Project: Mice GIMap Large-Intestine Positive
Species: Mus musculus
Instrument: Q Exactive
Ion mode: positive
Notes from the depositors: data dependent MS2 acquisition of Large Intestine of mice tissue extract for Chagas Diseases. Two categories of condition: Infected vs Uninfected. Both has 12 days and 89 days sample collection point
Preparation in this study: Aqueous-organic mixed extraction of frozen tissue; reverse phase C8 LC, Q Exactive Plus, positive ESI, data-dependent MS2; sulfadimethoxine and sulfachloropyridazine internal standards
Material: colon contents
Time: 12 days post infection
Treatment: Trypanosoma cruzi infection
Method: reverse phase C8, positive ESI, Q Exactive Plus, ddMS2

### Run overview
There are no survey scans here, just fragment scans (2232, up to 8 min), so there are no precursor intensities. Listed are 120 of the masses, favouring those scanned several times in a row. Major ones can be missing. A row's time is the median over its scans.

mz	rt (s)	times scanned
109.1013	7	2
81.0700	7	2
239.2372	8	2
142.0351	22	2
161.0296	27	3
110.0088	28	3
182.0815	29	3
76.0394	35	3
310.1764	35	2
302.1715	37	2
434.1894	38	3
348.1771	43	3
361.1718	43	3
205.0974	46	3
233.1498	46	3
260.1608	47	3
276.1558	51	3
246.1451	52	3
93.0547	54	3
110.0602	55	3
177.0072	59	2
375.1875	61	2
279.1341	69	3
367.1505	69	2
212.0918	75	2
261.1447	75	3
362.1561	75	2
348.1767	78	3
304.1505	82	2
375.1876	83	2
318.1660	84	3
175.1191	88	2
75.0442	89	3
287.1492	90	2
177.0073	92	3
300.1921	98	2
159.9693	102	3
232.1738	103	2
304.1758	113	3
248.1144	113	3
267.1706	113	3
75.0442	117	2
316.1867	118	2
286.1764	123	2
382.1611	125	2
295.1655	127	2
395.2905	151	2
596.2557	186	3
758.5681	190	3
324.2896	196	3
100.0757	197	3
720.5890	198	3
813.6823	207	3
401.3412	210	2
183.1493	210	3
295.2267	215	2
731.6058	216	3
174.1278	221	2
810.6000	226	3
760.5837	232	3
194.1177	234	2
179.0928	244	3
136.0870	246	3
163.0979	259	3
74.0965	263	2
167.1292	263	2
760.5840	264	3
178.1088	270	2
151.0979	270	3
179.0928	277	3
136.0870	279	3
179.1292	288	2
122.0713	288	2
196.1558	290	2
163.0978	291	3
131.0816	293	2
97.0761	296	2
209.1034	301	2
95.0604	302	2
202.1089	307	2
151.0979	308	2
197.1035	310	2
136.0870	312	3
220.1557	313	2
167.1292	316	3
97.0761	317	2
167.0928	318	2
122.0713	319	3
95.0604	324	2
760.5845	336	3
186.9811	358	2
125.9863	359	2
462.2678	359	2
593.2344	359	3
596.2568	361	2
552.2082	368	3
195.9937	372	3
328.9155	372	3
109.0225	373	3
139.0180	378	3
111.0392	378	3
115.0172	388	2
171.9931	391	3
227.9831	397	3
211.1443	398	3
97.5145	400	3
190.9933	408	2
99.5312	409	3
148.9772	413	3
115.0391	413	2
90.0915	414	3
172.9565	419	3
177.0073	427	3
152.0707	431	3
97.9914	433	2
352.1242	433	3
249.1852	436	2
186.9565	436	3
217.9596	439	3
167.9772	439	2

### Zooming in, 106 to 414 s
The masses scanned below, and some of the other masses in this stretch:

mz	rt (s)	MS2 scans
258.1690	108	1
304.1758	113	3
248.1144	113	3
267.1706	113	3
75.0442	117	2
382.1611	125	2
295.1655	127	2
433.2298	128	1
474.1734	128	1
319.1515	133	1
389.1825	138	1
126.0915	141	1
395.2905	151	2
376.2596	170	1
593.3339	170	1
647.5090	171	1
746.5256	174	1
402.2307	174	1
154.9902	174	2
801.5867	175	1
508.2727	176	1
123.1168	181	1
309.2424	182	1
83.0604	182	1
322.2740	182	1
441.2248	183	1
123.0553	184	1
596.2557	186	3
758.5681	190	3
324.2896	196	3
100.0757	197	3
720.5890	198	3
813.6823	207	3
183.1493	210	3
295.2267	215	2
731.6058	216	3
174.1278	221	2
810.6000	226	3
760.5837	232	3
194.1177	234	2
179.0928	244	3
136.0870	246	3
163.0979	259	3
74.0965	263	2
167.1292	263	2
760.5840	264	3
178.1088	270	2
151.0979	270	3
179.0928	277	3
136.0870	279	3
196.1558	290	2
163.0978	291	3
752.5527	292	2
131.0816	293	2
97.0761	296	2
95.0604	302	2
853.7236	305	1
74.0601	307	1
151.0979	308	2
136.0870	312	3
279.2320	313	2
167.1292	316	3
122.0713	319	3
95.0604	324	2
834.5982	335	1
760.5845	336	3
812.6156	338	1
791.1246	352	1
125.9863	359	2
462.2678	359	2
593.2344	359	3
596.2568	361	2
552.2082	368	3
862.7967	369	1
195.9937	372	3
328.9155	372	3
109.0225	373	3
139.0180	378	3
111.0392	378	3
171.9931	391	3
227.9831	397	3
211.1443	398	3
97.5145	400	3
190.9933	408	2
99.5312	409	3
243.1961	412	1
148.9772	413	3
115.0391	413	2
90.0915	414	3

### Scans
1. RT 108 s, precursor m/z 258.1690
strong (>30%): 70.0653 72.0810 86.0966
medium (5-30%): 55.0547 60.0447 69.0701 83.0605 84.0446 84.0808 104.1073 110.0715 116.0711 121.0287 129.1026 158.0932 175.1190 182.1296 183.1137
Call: Best ion formula, uncertain: C13H24NO4+. The call may need more than this one scan.
Peak formulas, by exact mass: m/z 55.0547 C4H7+ | m/z 60.0447 C2H6NO+ (C11H18O3 lost) | m/z 69.0701 C5H9+ (C8H15NO4 lost) | m/z 70.0653 C4H8N+ (C9H16O4 lost) | m/z 72.0810 C4H10N+ (C9H14O4 lost) | m/z 84.0446 C4H6NO+ (C9H18O3 lost) | m/z 84.0808 C5H10N+ (C8H14O4 lost) | m/z 86.0966 C5H12N+ (C8H12O4 lost) | m/z 104.1073 C5H14NO+ (C8H10O3 lost) | m/z 116.0711 C5H10NO2+ (C8H14O2 lost) | m/z 121.0287 C7H5O2+
Ranked candidates for C13H23NO4 [M+H]+: 4-oxo-4-(2,2,6,6-tetramethylpiperidin-4-yl)oxybutanoic acid, CC1(C)CC(OC(=O)CCC(=O)O)CC(C)(C)N1 (22%) | not listed (78%)

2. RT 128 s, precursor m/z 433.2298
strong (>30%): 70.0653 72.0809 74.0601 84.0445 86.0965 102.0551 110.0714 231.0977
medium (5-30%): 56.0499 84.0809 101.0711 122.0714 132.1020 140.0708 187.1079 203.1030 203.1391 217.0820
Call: C18H33N4O8+; most likely C18H32N4O8 as [M+H]+. No structure assigned. A better scan would help confirm this.
Peak formulas, by exact mass: m/z 56.0499 C3H6N+ | m/z 70.0653 C4H8N+ | m/z 72.0809 C4H10N+ | m/z 74.0601 C3H8NO+ | m/z 84.0445 C4H6NO+ | m/z 84.0809 C5H10N+ | m/z 86.0965 C5H12N+ | m/z 101.0711 C4H9N2O+ | m/z 102.0551 C4H8NO2+ | m/z 110.0714 C5H8N3+ | m/z 122.0714 C6H8N3+ | m/z 132.1020 C6H14NO2+ | m/z 140.0708 C7H10NO2+ | m/z 187.1079 C8H15N2O3+ | m/z 203.1030 C8H15N2O4+ | m/z 203.1391 C9H19N2O3+ | m/z 217.0820 C8H13N2O5+ | m/z 231.0977 C9H15N2O5+

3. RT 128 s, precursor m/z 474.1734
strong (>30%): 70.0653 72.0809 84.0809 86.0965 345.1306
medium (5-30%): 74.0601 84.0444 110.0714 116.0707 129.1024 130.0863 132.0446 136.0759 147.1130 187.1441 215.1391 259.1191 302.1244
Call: Best ion formula, uncertain: C20H24N7O7+.
Peak formulas, by exact mass: m/z 70.0653 C4H8N+ | m/z 72.0809 C4H10N+ | m/z 74.0601 C3H8NO+ | m/z 84.0444 C4H6NO+ | m/z 84.0809 C5H10N+ | m/z 86.0965 C5H12N+ | m/z 110.0714 C5H8N3+ | m/z 116.0707 C5H10NO2+ | m/z 129.1024 C6H13N2O+ | m/z 130.0863 C6H12NO2+ | m/z 132.0446 C8H6NO+ | m/z 136.0759 C8H10NO+ | m/z 147.1130 C6H15N2O2+ | m/z 215.1391 C10H19N2O3+ | m/z 259.1191 C13H15N4O2+ | m/z 345.1306 C15H17N6O4+ (C5H7NO3 lost)
Ranked candidates for C20H23N7O7 [M+H]+: Folinic acid, Nc1nc(=O)c2c([nH]1)NCC(CNc1ccc(C(=O)NC(CCC(=O)O)C(=O)O)cc1)N2C=O (30%) | CN1C(=O)c2nc(N)nc(=O)n2CC1CNc1ccc(C(=O)NC(CCC(=O)O)C(=O)O)cc1 (17%) | Nc1nc(O)c2c(n1)NC(CNc1ccc(C(=O)NC(CCC(=O)O)C(=O)O)cc1)CN2C=O (7%) | 10-Formyltetrahydrofolate, Nc1nc2c(c(=O)[nH]1)NC(CN(C=O)c1ccc(C(=O)NC(CCC(=O)O)C(=O)O)cc1)CN2 (4%) | CN(c1ccc(C(=O)NC(CCC(=O)O)C(=O)O)cc1)C1CNc2nc(N)[nH]c(=O)c2N1C=O (4%) | not listed (38%)

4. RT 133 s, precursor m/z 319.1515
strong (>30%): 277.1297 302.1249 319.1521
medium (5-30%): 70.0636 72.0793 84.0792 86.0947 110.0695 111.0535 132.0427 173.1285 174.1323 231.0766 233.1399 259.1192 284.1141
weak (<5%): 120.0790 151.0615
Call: Losses from the precursor: NH3 to 302.1249, H2O + NH3 to 284.1141. Candidate ion formulas, none certain: C14H19N6O3+ 0.84. Top candidate: [M+H]+ of C14H18N6O3. If C14H19N6O3+: peaks explained: 302.1249 C14H16N5O3+, 284.1141 C14H14N5O2+, 277.1297 C13H17N4O3+, 259.1192 C13H15N4O2+, 233.1399 C12H17N4O+, 231.0766 C12H11N2O3+, 151.0615 C6H7N4O+.

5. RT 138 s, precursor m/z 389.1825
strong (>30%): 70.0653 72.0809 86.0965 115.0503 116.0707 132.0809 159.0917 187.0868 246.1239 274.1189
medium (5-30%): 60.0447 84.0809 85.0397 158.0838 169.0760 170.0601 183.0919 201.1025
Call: [M+H]+ of C19H24N4O5; probably NC(CO)C(=O)NC(Cc1c[nH]c2ccccc12)C(=O)N1CCCC1C(=O)O or a near isomer. Class: Carboxylic acids and derivatives.
Peak formulas, by exact mass: m/z 60.0447 C2H6NO+ | m/z 70.0653 C4H8N+ | m/z 72.0809 C4H10N+ | m/z 84.0809 C5H10N+ | m/z 85.0397 C3H5N2O+ | m/z 86.0965 C5H12N+ | m/z 115.0503 C4H7N2O2+ | m/z 116.0707 C5H10NO2+ | m/z 132.0809 C9H10N+ | m/z 158.0838 C10H10N2+• | m/z 159.0917 C10H11N2+ | m/z 169.0760 C11H9N2+ | m/z 170.0601 C11H8NO+ | m/z 183.0919 C12H11N2+ | m/z 187.0868 C11H11N2O+ | m/z 201.1025 C12H13N2O+ (C7H12N2O4 lost) | m/z 246.1239 C13H16N3O2+ (C6H9NO3 lost) | m/z 274.1189 C14H16N3O3+ (C5H9NO2 lost)

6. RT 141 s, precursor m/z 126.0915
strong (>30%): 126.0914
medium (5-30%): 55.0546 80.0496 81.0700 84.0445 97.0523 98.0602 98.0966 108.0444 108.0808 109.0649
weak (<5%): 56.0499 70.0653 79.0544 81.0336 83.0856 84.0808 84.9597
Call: C7H12NO+; most likely C7H11NO as [M+H]+. No structure assigned.
Peak formulas, by exact mass: m/z 55.0546 C4H7+ (C3H5NO lost) | m/z 56.0499 C3H6N+ (C4H6O lost) | m/z 70.0653 C4H8N+ (C3H4O lost) | m/z 79.0544 C6H7+ (CH5NO lost) | m/z 80.0496 C5H6N+ (C2H6O lost) | m/z 81.0336 C5H5O+ (C2H7N lost) | m/z 81.0700 C6H9+ (CH3NO lost) | m/z 83.0856 C6H11+ (HNCO lost) | m/z 84.0445 C4H6NO+ (C3H6 lost) | m/z 84.0808 C5H10N+ (C2H2O lost) | m/z 98.0602 C5H8NO+ (C2H4 lost) | m/z 98.0966 C6H12N+ (CO lost) | m/z 108.0808 C7H10N+ (H2O lost) | m/z 109.0649 C7H9O+ (NH3 lost) | m/z 126.0914 C7H12NO+ precursor
Ranked candidates for C7H11NO [M+H]+: 4-ethyl-3-methyl-1,2-dihydropyrrol-5-one, CCC1=C(C)CNC1=O (16%) | 4-propyl-1,2-dihydropyrrol-5-one, CCCC1=CCNC1=O (8%) | not listed (76%)

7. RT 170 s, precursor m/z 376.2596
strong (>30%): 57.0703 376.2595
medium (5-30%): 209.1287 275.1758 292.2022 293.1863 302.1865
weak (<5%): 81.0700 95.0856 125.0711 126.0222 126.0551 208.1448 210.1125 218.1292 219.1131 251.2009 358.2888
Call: Likely CC(C)(C)C(=O)Nc1cc(NC(=O)C(C)(C)C)cc(NC(=O)C(C)(C)C)c1 (C21H33N3O3, [M+H]+). Class: Benzene and substituted derivatives.
Peak formulas, by exact mass: m/z 57.0703 C4H9+ (*C(C)(C)C) | m/z 81.0700 C6H9+ | m/z 125.0711 C6H9N2O+ | m/z 126.0551 C6H8NO2+ | m/z 208.1448 C11H18N3O+ (C10H16O2 lost) | m/z 209.1287 C11H17N2O2+ (C10H17NO lost) | m/z 218.1292 C12H16N3O+ (C9H18O2 lost) | m/z 219.1131 C12H15N2O2+ (C9H19NO lost) | m/z 251.2009 C16H27O2+ (C5H7N3O lost) | m/z 275.1758 C16H23N2O2+ (*c1cc(NC(=O)C(C)(C)C)cc(NC(=O)C(C)(C)C)c1) | m/z 292.2022 C16H26N3O2+ (*Nc1cc(NC(=O)C(C)(C)C)cc(NC(=O)C(C)(C)C)c1) | m/z 293.1863 C16H25N2O3+ (C5H9N lost) | m/z 302.1865 C17H24N3O2+ (C4H10O lost) | m/z 376.2595 C21H34N3O3+ precursor
Ranked candidates for C21H33N3O3 [M+H]+: CC(C)(C)C(=O)Nc1cc(NC(=O)C(C)(C)C)cc(NC(=O)C(C)(C)C)c1 (75%) | not listed (25%)

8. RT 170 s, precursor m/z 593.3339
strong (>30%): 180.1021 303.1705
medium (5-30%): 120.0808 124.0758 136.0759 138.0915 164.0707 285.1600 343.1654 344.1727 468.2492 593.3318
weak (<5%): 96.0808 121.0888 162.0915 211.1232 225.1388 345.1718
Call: Likely Urobilinogen, CCC1=C(C)C(Cc2[nH]c(Cc3[nH]c(CC4NC(=O)C(C)=C4CC)c(C)c3CCC(=O)O)c(CCC(=O)O)c2C)NC1=O (C33H44N4O6, [M+H]+). Class: Tetrapyrroles and derivatives.
Peak formulas, by exact mass: m/z 120.0808 C8H10N+ | m/z 124.0758 C7H10NO+ | m/z 136.0759 C8H10NO+ | m/z 138.0915 C8H12NO+ | m/z 164.0707 C9H10NO2+ | m/z 180.1021 C10H14NO2+ | m/z 285.1600 C17H21N2O2+ | m/z 303.1705 C17H23N2O3+ | m/z 343.1654 C19H23N2O4+ | m/z 344.1727 C19H24N2O4+• | m/z 468.2492 C26H34N3O5+ (C7H11NO lost) | m/z 593.3318 C33H45N4O6+ precursor
Ranked candidates for C33H44N4O6 [M+H]+: Urobilinogen, CCC1=C(C)C(Cc2[nH]c(Cc3[nH]c(CC4NC(=O)C(C)=C4CC)c(C)c3CCC(=O)O)c(CCC(=O)O)c2C)NC1=O (71%) | CCC1=C(C)C(Cc2[nH]c(Cc3[nH]c(CC4NC(=O)C(CC)=C4C)c(C)c3CCC(=O)O)c(CCC(=O)O)c2C)NC1=O (6%) | not listed (23%)

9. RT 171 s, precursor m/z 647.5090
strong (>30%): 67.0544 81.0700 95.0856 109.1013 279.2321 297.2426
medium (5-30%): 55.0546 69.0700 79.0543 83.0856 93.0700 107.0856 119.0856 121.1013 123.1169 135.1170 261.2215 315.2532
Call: Candidate ion formulas, none certain: C36H71O9+ 0.82. Top candidate: [M+H]+ of C36H70O9. If C36H71O9+: fragments: 315.2532 C18H35O4+, 297.2426 C18H33O3+, 279.2321 C18H31O2+, 261.2215 C18H29O+, 135.1170 C10H15+, 123.1169 C9H15+, 121.1013 C9H13+, 119.0856 C9H11+, 109.1013 C8H13+, 107.0856 C8H11+, 95.0856 C7H11+, 93.0700 C7H9+, 83.0856 C6H11+, 81.0700 C6H9+, 79.0543 C6H7+, 69.0700 C5H9+, 67.0544 C5H7+, 55.0546 C4H7+.

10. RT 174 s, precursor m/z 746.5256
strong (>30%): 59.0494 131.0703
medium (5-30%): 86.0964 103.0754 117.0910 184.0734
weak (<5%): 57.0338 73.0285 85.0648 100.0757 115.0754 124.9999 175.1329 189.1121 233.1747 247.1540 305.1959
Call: C36H76NO14+; most likely C36H72O14 as [M+NH4]+. No structure assigned. Class: Organooxygen compounds.
Peak formulas, by exact mass: m/z 59.0494 C3H7O+ | m/z 103.0754 C5H11O2+ | m/z 117.0910 C6H13O2+ | m/z 131.0703 C6H11O3+ | m/z 175.1329 C9H19O3+ | m/z 189.1121 C9H17O4+
Ranked candidates for C36H72O14 [M+NH4]+: CC(O)COC(C)COC(C)COC(C)COC(C)COC(C)COC(C)COC(C)COC(C)COC(C)COC(C)COCCC(=O)O (7%) | CC(O)COC(C)COC(C)COC(C)COC(C)COC(C)COC(C)COC(C)COC(C)COC(C)COC(C)COC(C)C(=O)O (in silico) (5%) | not listed (88%)

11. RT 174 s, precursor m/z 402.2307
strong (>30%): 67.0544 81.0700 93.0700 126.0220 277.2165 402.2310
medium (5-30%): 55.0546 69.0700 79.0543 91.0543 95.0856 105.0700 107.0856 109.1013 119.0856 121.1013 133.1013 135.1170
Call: A weak lead: FA 18:3;O amide of taurine, C20H35NO5S, [M+H]+.
Peak formulas, by exact mass: m/z 55.0546 C4H7+ | m/z 67.0544 C5H7+ | m/z 69.0700 C5H9+ | m/z 79.0543 C6H7+ | m/z 81.0700 C6H9+ | m/z 91.0543 C7H7+ | m/z 93.0700 C7H9+ | m/z 95.0856 C7H11+ | m/z 105.0700 C8H9+ | m/z 107.0856 C8H11+ | m/z 109.1013 C8H13+ | m/z 119.0856 C9H11+ | m/z 121.1013 C9H13+ | m/z 126.0220 C2H8NO3S+ | m/z 133.1013 C10H13+ | m/z 135.1170 C10H15+ | m/z 277.2165 C18H29O2+ (C2H7NO3S lost) | m/z 402.2310 C20H36NO5S+ precursor

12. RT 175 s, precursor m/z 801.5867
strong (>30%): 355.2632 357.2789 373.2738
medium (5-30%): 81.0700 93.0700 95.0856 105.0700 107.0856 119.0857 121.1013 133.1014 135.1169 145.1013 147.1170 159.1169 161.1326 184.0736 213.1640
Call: Low-mass fragments fit 161.1326 C12H17+, 159.1169 C12H15+, 147.1170 C11H15+, 145.1013 C11H13+, 135.1169 C10H15+, 133.1014 C10H13+, 121.1013 C9H13+, 119.0857 C9H11+, 107.0856 C8H11+, 105.0700 C8H9+, 95.0856 C7H11+, 93.0700 C7H9+, 81.0700 C6H9+.

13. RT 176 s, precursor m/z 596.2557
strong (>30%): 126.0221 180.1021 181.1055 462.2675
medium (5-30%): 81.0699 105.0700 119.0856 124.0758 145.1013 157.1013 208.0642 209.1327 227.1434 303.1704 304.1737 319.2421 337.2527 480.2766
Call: [M+H]+ of C26H45NO10S2; a weak lead is 3-Sulfocholyltaurine, CC(CCC(=O)NCCS(=O)(=O)O)C1CCC2C3C(O)CC4CC(OS(=O)(=O)O)CCC4(C)C3CC(O)C12C or something close to it. Class: Steroids and steroid derivatives.
Peak formulas, by exact mass: m/z 81.0699 C6H9+ | m/z 105.0700 C8H9+ | m/z 119.0856 C9H11+ | m/z 124.0758 C7H10NO+ | m/z 126.0221 C2H8NO3S+ | m/z 145.1013 C11H13+ | m/z 157.1013 C12H13+ | m/z 180.1021 C10H14NO2+ | m/z 208.0642 C7H14NO4S+ | m/z 209.1327 C16H17+ | m/z 227.1434 C16H19O+ | m/z 304.1737 C18H26NOS+ | m/z 319.2421 C24H31+ | m/z 337.2527 C24H33O+
Ranked candidates for C26H45NO10S2 [M+H]+: 3-Sulfocholyltaurine, CC(CCC(=O)NCCS(=O)(=O)O)C1CCC2C3C(O)CC4CC(OS(=O)(=O)O)CCC4(C)C3CC(O)C12C (16%) | CC(CCC(=O)NCCS(=O)(=O)O)C1CCC2C3C(OS(=O)(=O)O)CC4CC(O)CCC4(C)C3CC(O)C12C (10%) | CC(CCC(=O)NCCS(=O)(=O)O)C1CCC2C3C(OS(=O)(=O)O)C(O)C4CC(O)CCC4(C)C3CCC12C (4%) | not listed (70%)

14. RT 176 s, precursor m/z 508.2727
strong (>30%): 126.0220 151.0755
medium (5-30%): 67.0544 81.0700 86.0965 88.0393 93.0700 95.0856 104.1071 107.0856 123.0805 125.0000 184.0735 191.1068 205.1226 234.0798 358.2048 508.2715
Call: C27H42NO6S+; most likely C27H41NO6S as [M+H]+. No structure assigned. Class: Prenol lipids. A better scan would help confirm this.
Peak formulas, by exact mass: m/z 67.0544 C5H7+ | m/z 81.0700 C6H9+ | m/z 86.0965 C5H12N+ | m/z 88.0393 C3H6NO2+ | m/z 93.0700 C7H9+ | m/z 95.0856 C7H11+ | m/z 104.1071 C5H14NO+ | m/z 107.0856 C8H11+ | m/z 123.0805 C8H11O+ | m/z 126.0220 C2H8NO3S+ | m/z 151.0755 C9H11O2+ | m/z 191.1068 C12H15O2+ | m/z 205.1226 C13H17O2+ | m/z 234.0798 C9H16NO4S+ | m/z 358.2048 C18H32NO4S+ (C9H10O2 lost) | m/z 508.2715 C27H42NO6S+ precursor
Ranked candidates for C27H41NO6S [M+H]+: CC(=CCCC1(C)CCc2cc(O)c(C)c(C)c2O1)CCC=C(C)CCC(=O)NCCS(=O)(=O)O (in silico) (17%) | not listed (83%)

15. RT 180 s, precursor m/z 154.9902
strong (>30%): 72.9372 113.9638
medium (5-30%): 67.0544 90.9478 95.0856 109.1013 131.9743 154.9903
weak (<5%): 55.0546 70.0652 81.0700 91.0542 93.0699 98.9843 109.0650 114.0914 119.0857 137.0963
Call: Likely inorganic or metal-containing ion.

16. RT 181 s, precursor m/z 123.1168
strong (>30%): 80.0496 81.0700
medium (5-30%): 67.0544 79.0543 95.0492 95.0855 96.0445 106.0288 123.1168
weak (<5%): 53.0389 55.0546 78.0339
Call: The ion is C9H15+. A better scan would help confirm this.

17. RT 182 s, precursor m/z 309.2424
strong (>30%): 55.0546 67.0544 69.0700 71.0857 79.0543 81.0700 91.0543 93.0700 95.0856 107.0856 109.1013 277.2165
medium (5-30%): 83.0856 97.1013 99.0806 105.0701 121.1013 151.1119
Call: A weak lead: FA 18:3;O methyl ester, C19H32O3, [M+H]+.
Peak formulas, by exact mass: m/z 55.0546 C4H7+ | m/z 67.0544 C5H7+ | m/z 69.0700 C5H9+ | m/z 71.0857 C5H11+ | m/z 79.0543 C6H7+ | m/z 81.0700 C6H9+ | m/z 83.0856 C6H11+ | m/z 91.0543 C7H7+ | m/z 93.0700 C7H9+ | m/z 95.0856 C7H11+ | m/z 97.1013 C7H13+ | m/z 99.0806 C6H11O+ | m/z 105.0701 C8H9+ | m/z 107.0856 C8H11+ | m/z 109.1013 C8H13+ | m/z 121.1013 C9H13+ (C10H20O3 lost) | m/z 151.1119 C10H15O+ (C9H18O2 lost) | m/z 277.2165 C18H29O2+ (CH4O lost)

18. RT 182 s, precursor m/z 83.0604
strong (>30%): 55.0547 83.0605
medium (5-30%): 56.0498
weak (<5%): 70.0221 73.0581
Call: C4H7N2+; most likely C4H6N2 as [M+H]+. No structure assigned.

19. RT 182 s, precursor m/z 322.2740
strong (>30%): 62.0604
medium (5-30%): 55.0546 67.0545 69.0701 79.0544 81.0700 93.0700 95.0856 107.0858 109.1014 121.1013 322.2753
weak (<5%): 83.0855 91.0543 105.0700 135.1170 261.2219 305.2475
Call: A weak lead: NAE 18:3, C20H35NO2, [M+H]+.
Peak formulas, by exact mass: m/z 55.0546 C4H7+ | m/z 62.0604 C2H8NO+ | m/z 67.0545 C5H7+ | m/z 69.0701 C5H9+ | m/z 79.0544 C6H7+ | m/z 81.0700 C6H9+ | m/z 91.0543 C7H7+ | m/z 93.0700 C7H9+ | m/z 95.0856 C7H11+ | m/z 107.0858 C8H11+ | m/z 109.1014 C8H13+ | m/z 121.1013 C9H13+ | m/z 135.1170 C10H15+ (C10H21NO2 lost) | m/z 322.2753 C20H36NO2+ precursor

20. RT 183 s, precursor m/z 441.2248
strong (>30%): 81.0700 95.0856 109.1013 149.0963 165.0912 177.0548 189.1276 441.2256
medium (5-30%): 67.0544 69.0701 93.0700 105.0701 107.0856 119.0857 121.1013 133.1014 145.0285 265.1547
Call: C24H34NaO6+; most likely C24H34O6 as [M+Na]+. No structure assigned. Class: Prenol lipids. Another ion of the same compound would help confirm this.
Peak formulas, by exact mass: m/z 67.0544 C5H7+ | m/z 69.0701 C5H9+ | m/z 81.0700 C6H9+ | m/z 93.0700 C7H9+ | m/z 95.0856 C7H11+ | m/z 105.0701 C8H9+ | m/z 107.0856 C8H11+ | m/z 109.1013 C8H13+ | m/z 119.0857 C9H11+ | m/z 121.1013 C9H13+ | m/z 133.1014 C10H13+ | m/z 145.0285 C9H5O2+ | m/z 149.0963 C10H13O+ | m/z 165.0912 C10H13O2+ | m/z 177.0548 C10H9O3+ | m/z 189.1276 C13H17O+ | m/z 441.2256 C24H34NaO6+ precursor

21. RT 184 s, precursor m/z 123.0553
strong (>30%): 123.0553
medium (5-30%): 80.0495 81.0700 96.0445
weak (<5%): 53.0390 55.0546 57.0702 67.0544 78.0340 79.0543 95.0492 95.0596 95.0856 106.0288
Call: [M+H]+ of C6H6N2O; a weak lead is Nicotinamide, NC(=O)c1cccnc1 or something close to it. Class: Pyridines and derivatives.
Peak formulas, by exact mass: m/z 55.0546 C4H7+ (C2N2O lost) | m/z 67.0544 C5H7+ (CN2O lost) | m/z 78.0340 C5H4N+ (CH3NO lost) | m/z 80.0495 C5H6N+ (HNCO lost) | m/z 96.0445 C5H6NO+ (HCN lost) | m/z 106.0288 C6H4NO+ (NH3 lost) | m/z 123.0553 C6H7N2O+ precursor
Ranked candidates for C6H6N2O [M+H]+: Nicotinamide, NC(=O)c1cccnc1 (40%) | not listed (60%)

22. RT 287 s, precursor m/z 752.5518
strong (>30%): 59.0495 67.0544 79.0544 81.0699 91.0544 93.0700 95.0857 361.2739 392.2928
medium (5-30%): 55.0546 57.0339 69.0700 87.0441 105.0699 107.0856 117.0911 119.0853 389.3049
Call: Candidate ion formulas, none certain: C39H78NO12+ 0.63. If C39H78NO12+: assigned product ions: 389.3049 C25H41O3+, 361.2739 C23H37O3+, 119.0853 C9H11+, 117.0911 C6H13O2+, 107.0856 C8H11+, 105.0699 C8H9+, 95.0857 C7H11+, 93.0700 C7H9+, 91.0544 C7H7+, 87.0441 C4H7O2+, 81.0699 C6H9+, 79.0544 C6H7+, 69.0700 C5H9+, 67.0544 C5H7+, 59.0495 C3H7O+, 57.0339 C3H5O+, 55.0546 C4H7+.

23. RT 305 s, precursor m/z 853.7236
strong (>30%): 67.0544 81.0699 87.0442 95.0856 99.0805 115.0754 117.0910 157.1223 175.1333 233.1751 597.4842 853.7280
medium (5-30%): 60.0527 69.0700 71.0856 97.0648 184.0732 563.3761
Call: A weak lead: HexCer 44:3;O2, C50H93NO8, [M+NH4]+.
Peak formulas, by exact mass: m/z 67.0544 C5H7+ | m/z 69.0700 C5H9+ | m/z 71.0856 C5H11+ | m/z 81.0699 C6H9+ | m/z 87.0442 C4H7O2+ | m/z 95.0856 C7H11+ | m/z 97.0648 C6H9O+ | m/z 99.0805 C6H11O+ | m/z 115.0754 C6H11O2+ | m/z 117.0910 C6H13O2+ | m/z 157.1223 C9H17O2+ | m/z 175.1333 C9H19O3+ | m/z 233.1751 C12H25O4+ | m/z 597.4842 C34H65N2O6+ | m/z 853.7280 C50H97N2O8+ precursor

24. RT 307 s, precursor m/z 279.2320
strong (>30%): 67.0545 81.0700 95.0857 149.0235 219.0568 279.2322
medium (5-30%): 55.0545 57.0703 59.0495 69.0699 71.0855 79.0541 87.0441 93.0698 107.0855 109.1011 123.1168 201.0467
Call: The ion is C18H31O2+. Class: Fatty Acyls.
Peak formulas, by exact mass: m/z 55.0545 C4H7+ | m/z 57.0703 C4H9+ | m/z 59.0495 C3H7O+ | m/z 67.0545 C5H7+ | m/z 69.0699 C5H9+ | m/z 71.0855 C5H11+ | m/z 79.0541 C6H7+ | m/z 81.0700 C6H9+ (C12H22O2 lost) | m/z 87.0441 C4H7O2+ (C14H24 lost) | m/z 93.0698 C7H9+ (C11H22O2 lost) | m/z 95.0857 C7H11+ (C11H20O2 lost) | m/z 107.0855 C8H11+ (C10H20O2 lost) | m/z 109.1011 C8H13+ (C10H18O2 lost) | m/z 123.1168 C9H15+ (C9H16O2 lost) | m/z 279.2322 C18H31O2+ precursor

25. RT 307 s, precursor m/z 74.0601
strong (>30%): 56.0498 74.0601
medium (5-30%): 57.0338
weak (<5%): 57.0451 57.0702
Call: Tentatively Aminoacetone, CC(=O)CN (C3H7NO, [M+H]+).
Peak formulas, by exact mass: m/z 56.0498 C3H6N+ (H2O lost) | m/z 57.0338 C3H5O+ (NH3 lost) | m/z 74.0601 C3H8NO+ precursor
Ranked candidates for C3H7NO [M+H]+: Aminoacetone, CC(=O)CN (52%) | not listed (48%)

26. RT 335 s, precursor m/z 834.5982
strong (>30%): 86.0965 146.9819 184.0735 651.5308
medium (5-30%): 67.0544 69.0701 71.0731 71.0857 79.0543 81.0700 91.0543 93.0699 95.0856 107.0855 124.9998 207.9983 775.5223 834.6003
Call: C46H86NNaO8P+; most likely C46H86NO8P as [M+Na]+. No structure assigned. Class: Glycerophospholipids.
Peak formulas, by exact mass: m/z 67.0544 C5H7+ | m/z 69.0701 C5H9+ | m/z 71.0857 C5H11+ | m/z 79.0543 C6H7+ | m/z 81.0700 C6H9+ | m/z 86.0965 C5H12N+ | m/z 91.0543 C7H7+ | m/z 93.0699 C7H9+ | m/z 95.0856 C7H11+ | m/z 107.0855 C8H11+ | m/z 146.9819 C2H5NaO4P+ | m/z 207.9983 C3H8NNaO6P+ | m/z 834.6003 C46H86NNaO8P+ precursor

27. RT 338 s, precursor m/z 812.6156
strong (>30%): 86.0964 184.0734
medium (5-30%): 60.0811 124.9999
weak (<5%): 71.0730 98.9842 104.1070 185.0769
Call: Appears at about the same time as scan 26, and together they fit one molecule, C46H86NO8P, as [M+Na]+ there and [M+H]+ here. [M+H]+ of PC 38:3, C46H86NO8P (rule-based lipid annotation).
Peak formulas, by exact mass: m/z 60.0811 C3H10N+ | m/z 86.0964 C5H12N+ | m/z 98.9842 H4O4P+ | m/z 124.9999 C2H6O4P+ | m/z 184.0734 C5H15NO4P+

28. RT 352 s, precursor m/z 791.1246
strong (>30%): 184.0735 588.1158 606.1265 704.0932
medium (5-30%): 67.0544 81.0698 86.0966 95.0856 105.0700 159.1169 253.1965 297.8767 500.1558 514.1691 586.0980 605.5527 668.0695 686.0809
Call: Low-mass fragments fit 159.1169 C12H15+, 105.0700 C8H9+, 95.0856 C7H11+, 86.0966 C5H12N+, 81.0698 C6H9+, 67.0544 C5H7+.

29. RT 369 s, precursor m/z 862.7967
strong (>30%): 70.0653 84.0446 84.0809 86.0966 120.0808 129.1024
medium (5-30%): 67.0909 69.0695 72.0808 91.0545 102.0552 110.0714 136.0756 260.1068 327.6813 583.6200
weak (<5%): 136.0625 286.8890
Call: Low-mass fragments fit 136.0756 C8H10NO+, 129.1024 C6H13N2O+, 120.0808 C8H10N+, 110.0714 C5H8N3+, 102.0552 C4H8NO2+, 91.0545 C7H7+, 86.0966 C5H12N+, 84.0809 C5H10N+, 84.0446 C4H6NO+, 72.0808 C4H10N+, 70.0653 C4H8N+, 69.0695 C5H9+.

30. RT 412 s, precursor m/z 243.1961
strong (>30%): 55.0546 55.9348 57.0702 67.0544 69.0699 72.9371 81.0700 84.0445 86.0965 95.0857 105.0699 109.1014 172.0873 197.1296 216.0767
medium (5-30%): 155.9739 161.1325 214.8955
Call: Low-mass fragments fit 109.1014 C8H13+, 95.0857 C7H11+, 81.0700 C6H9+, 69.0699 C5H9+, 67.0544 C5H7+, 57.0702 C4H9+, 55.0546 C4H7+.

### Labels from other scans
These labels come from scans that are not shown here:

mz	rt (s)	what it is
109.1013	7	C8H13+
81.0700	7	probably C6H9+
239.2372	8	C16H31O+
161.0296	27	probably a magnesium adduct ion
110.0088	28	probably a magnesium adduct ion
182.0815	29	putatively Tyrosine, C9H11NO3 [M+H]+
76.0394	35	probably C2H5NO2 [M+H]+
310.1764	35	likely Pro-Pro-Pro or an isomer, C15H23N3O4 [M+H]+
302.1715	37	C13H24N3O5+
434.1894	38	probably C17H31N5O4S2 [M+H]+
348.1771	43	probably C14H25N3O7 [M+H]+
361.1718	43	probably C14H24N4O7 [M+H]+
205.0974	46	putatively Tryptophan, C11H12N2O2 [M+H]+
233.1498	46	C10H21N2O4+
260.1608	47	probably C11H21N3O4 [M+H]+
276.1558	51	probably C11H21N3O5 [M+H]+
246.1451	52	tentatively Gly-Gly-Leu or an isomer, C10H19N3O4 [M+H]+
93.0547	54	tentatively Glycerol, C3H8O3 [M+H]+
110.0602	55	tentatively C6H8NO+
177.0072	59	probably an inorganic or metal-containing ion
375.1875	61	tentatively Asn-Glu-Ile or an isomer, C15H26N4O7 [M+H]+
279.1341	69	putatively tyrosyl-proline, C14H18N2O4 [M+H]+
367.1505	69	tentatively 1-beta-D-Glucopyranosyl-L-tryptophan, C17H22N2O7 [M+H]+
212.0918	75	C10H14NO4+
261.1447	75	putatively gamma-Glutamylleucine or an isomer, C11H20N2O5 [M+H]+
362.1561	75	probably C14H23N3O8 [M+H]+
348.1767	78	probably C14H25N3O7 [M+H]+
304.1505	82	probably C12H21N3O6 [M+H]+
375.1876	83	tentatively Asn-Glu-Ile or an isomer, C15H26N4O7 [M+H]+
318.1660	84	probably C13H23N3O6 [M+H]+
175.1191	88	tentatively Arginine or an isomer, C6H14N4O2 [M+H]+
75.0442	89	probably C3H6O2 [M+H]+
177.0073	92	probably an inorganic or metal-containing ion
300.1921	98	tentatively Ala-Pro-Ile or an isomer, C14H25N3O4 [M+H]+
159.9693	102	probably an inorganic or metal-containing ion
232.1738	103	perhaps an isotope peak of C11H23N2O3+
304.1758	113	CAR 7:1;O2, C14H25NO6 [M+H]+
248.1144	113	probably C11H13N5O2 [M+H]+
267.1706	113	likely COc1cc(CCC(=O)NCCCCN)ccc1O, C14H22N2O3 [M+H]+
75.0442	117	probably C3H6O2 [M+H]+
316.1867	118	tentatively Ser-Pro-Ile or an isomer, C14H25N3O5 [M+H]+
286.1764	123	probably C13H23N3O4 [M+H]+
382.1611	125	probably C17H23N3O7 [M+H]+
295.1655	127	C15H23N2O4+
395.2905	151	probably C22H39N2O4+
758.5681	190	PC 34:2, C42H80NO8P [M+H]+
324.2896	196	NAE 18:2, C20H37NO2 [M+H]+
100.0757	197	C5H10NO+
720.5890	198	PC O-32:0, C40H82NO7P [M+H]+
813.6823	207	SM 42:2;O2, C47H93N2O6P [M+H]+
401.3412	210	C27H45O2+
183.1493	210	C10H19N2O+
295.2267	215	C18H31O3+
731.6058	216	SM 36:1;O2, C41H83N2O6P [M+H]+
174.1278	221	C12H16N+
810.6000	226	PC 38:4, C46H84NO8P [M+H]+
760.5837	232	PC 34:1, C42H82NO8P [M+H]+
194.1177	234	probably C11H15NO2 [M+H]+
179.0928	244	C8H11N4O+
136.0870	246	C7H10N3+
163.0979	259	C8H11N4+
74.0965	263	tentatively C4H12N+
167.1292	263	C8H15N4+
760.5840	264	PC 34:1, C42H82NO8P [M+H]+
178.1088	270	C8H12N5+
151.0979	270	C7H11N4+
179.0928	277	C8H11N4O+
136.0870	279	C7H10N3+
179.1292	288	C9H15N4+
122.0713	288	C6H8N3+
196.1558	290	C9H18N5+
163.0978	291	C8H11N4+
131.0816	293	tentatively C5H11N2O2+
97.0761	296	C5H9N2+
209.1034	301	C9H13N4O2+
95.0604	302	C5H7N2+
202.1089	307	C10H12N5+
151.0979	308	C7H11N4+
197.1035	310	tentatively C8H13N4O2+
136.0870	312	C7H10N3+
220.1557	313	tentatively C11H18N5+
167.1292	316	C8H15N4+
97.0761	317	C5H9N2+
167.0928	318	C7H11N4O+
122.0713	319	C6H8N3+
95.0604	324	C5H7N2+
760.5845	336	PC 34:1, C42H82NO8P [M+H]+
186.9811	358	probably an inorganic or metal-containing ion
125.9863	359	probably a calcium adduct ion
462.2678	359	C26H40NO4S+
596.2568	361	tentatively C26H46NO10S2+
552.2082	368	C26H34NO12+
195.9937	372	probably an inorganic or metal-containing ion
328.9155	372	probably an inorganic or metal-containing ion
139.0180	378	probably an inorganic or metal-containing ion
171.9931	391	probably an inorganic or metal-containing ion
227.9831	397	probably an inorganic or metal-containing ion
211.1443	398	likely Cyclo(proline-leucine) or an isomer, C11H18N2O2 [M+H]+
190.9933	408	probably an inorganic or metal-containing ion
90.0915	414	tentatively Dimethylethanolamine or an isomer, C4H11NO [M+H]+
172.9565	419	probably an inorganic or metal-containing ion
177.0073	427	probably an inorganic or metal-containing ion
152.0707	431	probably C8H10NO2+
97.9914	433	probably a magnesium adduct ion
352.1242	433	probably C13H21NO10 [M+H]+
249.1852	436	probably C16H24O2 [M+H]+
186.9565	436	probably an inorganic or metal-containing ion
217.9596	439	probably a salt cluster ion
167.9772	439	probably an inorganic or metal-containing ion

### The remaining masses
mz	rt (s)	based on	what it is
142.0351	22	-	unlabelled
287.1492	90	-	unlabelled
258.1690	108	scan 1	tentatively C13H24NO4+
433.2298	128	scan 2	probably C18H32N4O8 [M+H]+
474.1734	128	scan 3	tentatively C20H24N7O7+
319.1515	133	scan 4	unlabelled
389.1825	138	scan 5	likely NC(CO)C(=O)NC(Cc1c[nH]c2ccccc12)C(=O)N1CCCC1C(=O)O or an isomer, C19H24N4O5 [M+H]+
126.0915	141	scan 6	probably C7H11NO [M+H]+
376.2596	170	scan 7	likely CC(C)(C)C(=O)Nc1cc(NC(=O)C(C)(C)C)cc(NC(=O)C(C)(C)C)c1, C21H33N3O3 [M+H]+, usually a lab contaminant
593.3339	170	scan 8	likely Urobilinogen, C33H44N4O6 [M+H]+
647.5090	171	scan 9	unlabelled
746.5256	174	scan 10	probably C36H72O14 [M+NH4]+
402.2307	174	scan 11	tentatively FA 18:3;O amide of taurine, C20H35NO5S [M+H]+
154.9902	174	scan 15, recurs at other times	probably an inorganic or metal-containing ion (perhaps background, or a peak's tail)
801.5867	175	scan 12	unlabelled
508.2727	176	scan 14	probably C27H41NO6S [M+H]+
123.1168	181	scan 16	probably C9H15+
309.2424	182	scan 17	tentatively FA 18:3;O methyl ester, C19H32O3 [M+H]+
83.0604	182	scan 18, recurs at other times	probably C4H6N2 [M+H]+ (perhaps background, or a peak's tail)
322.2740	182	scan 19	tentatively NAE 18:3, C20H35NO2 [M+H]+
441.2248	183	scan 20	probably C24H34O6 [M+Na]+
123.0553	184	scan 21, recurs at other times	tentatively Nicotinamide or an isomer, C6H6N2O [M+H]+ (perhaps background, or a peak's tail)
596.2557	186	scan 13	tentatively 3-Sulfocholyltaurine or an isomer, C26H45NO10S2 [M+H]+
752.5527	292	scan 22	unlabelled
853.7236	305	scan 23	tentatively HexCer 44:3;O2, C50H93NO8 [M+NH4]+
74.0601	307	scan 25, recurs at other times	tentatively Aminoacetone, C3H7NO [M+H]+ (perhaps background, or a peak's tail)
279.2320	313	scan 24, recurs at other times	C18H31O2+ (perhaps background, or a peak's tail)
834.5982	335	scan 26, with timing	probably [M+Na]+ of the molecule that gives 812.6156 (PC 38:3)
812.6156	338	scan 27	PC 38:3, C46H86NO8P [M+H]+
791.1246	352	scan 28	unlabelled
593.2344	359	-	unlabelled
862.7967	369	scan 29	unlabelled
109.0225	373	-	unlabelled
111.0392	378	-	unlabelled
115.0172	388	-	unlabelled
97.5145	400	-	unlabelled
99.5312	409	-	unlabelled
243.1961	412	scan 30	unlabelled
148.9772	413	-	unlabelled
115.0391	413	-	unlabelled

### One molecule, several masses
- At 338 s, 2 masses probably come from one molecule, PC 38:3 (C46H86NO8P): 812.6156 [M+H]+ and 834.5982 [M+Na]+.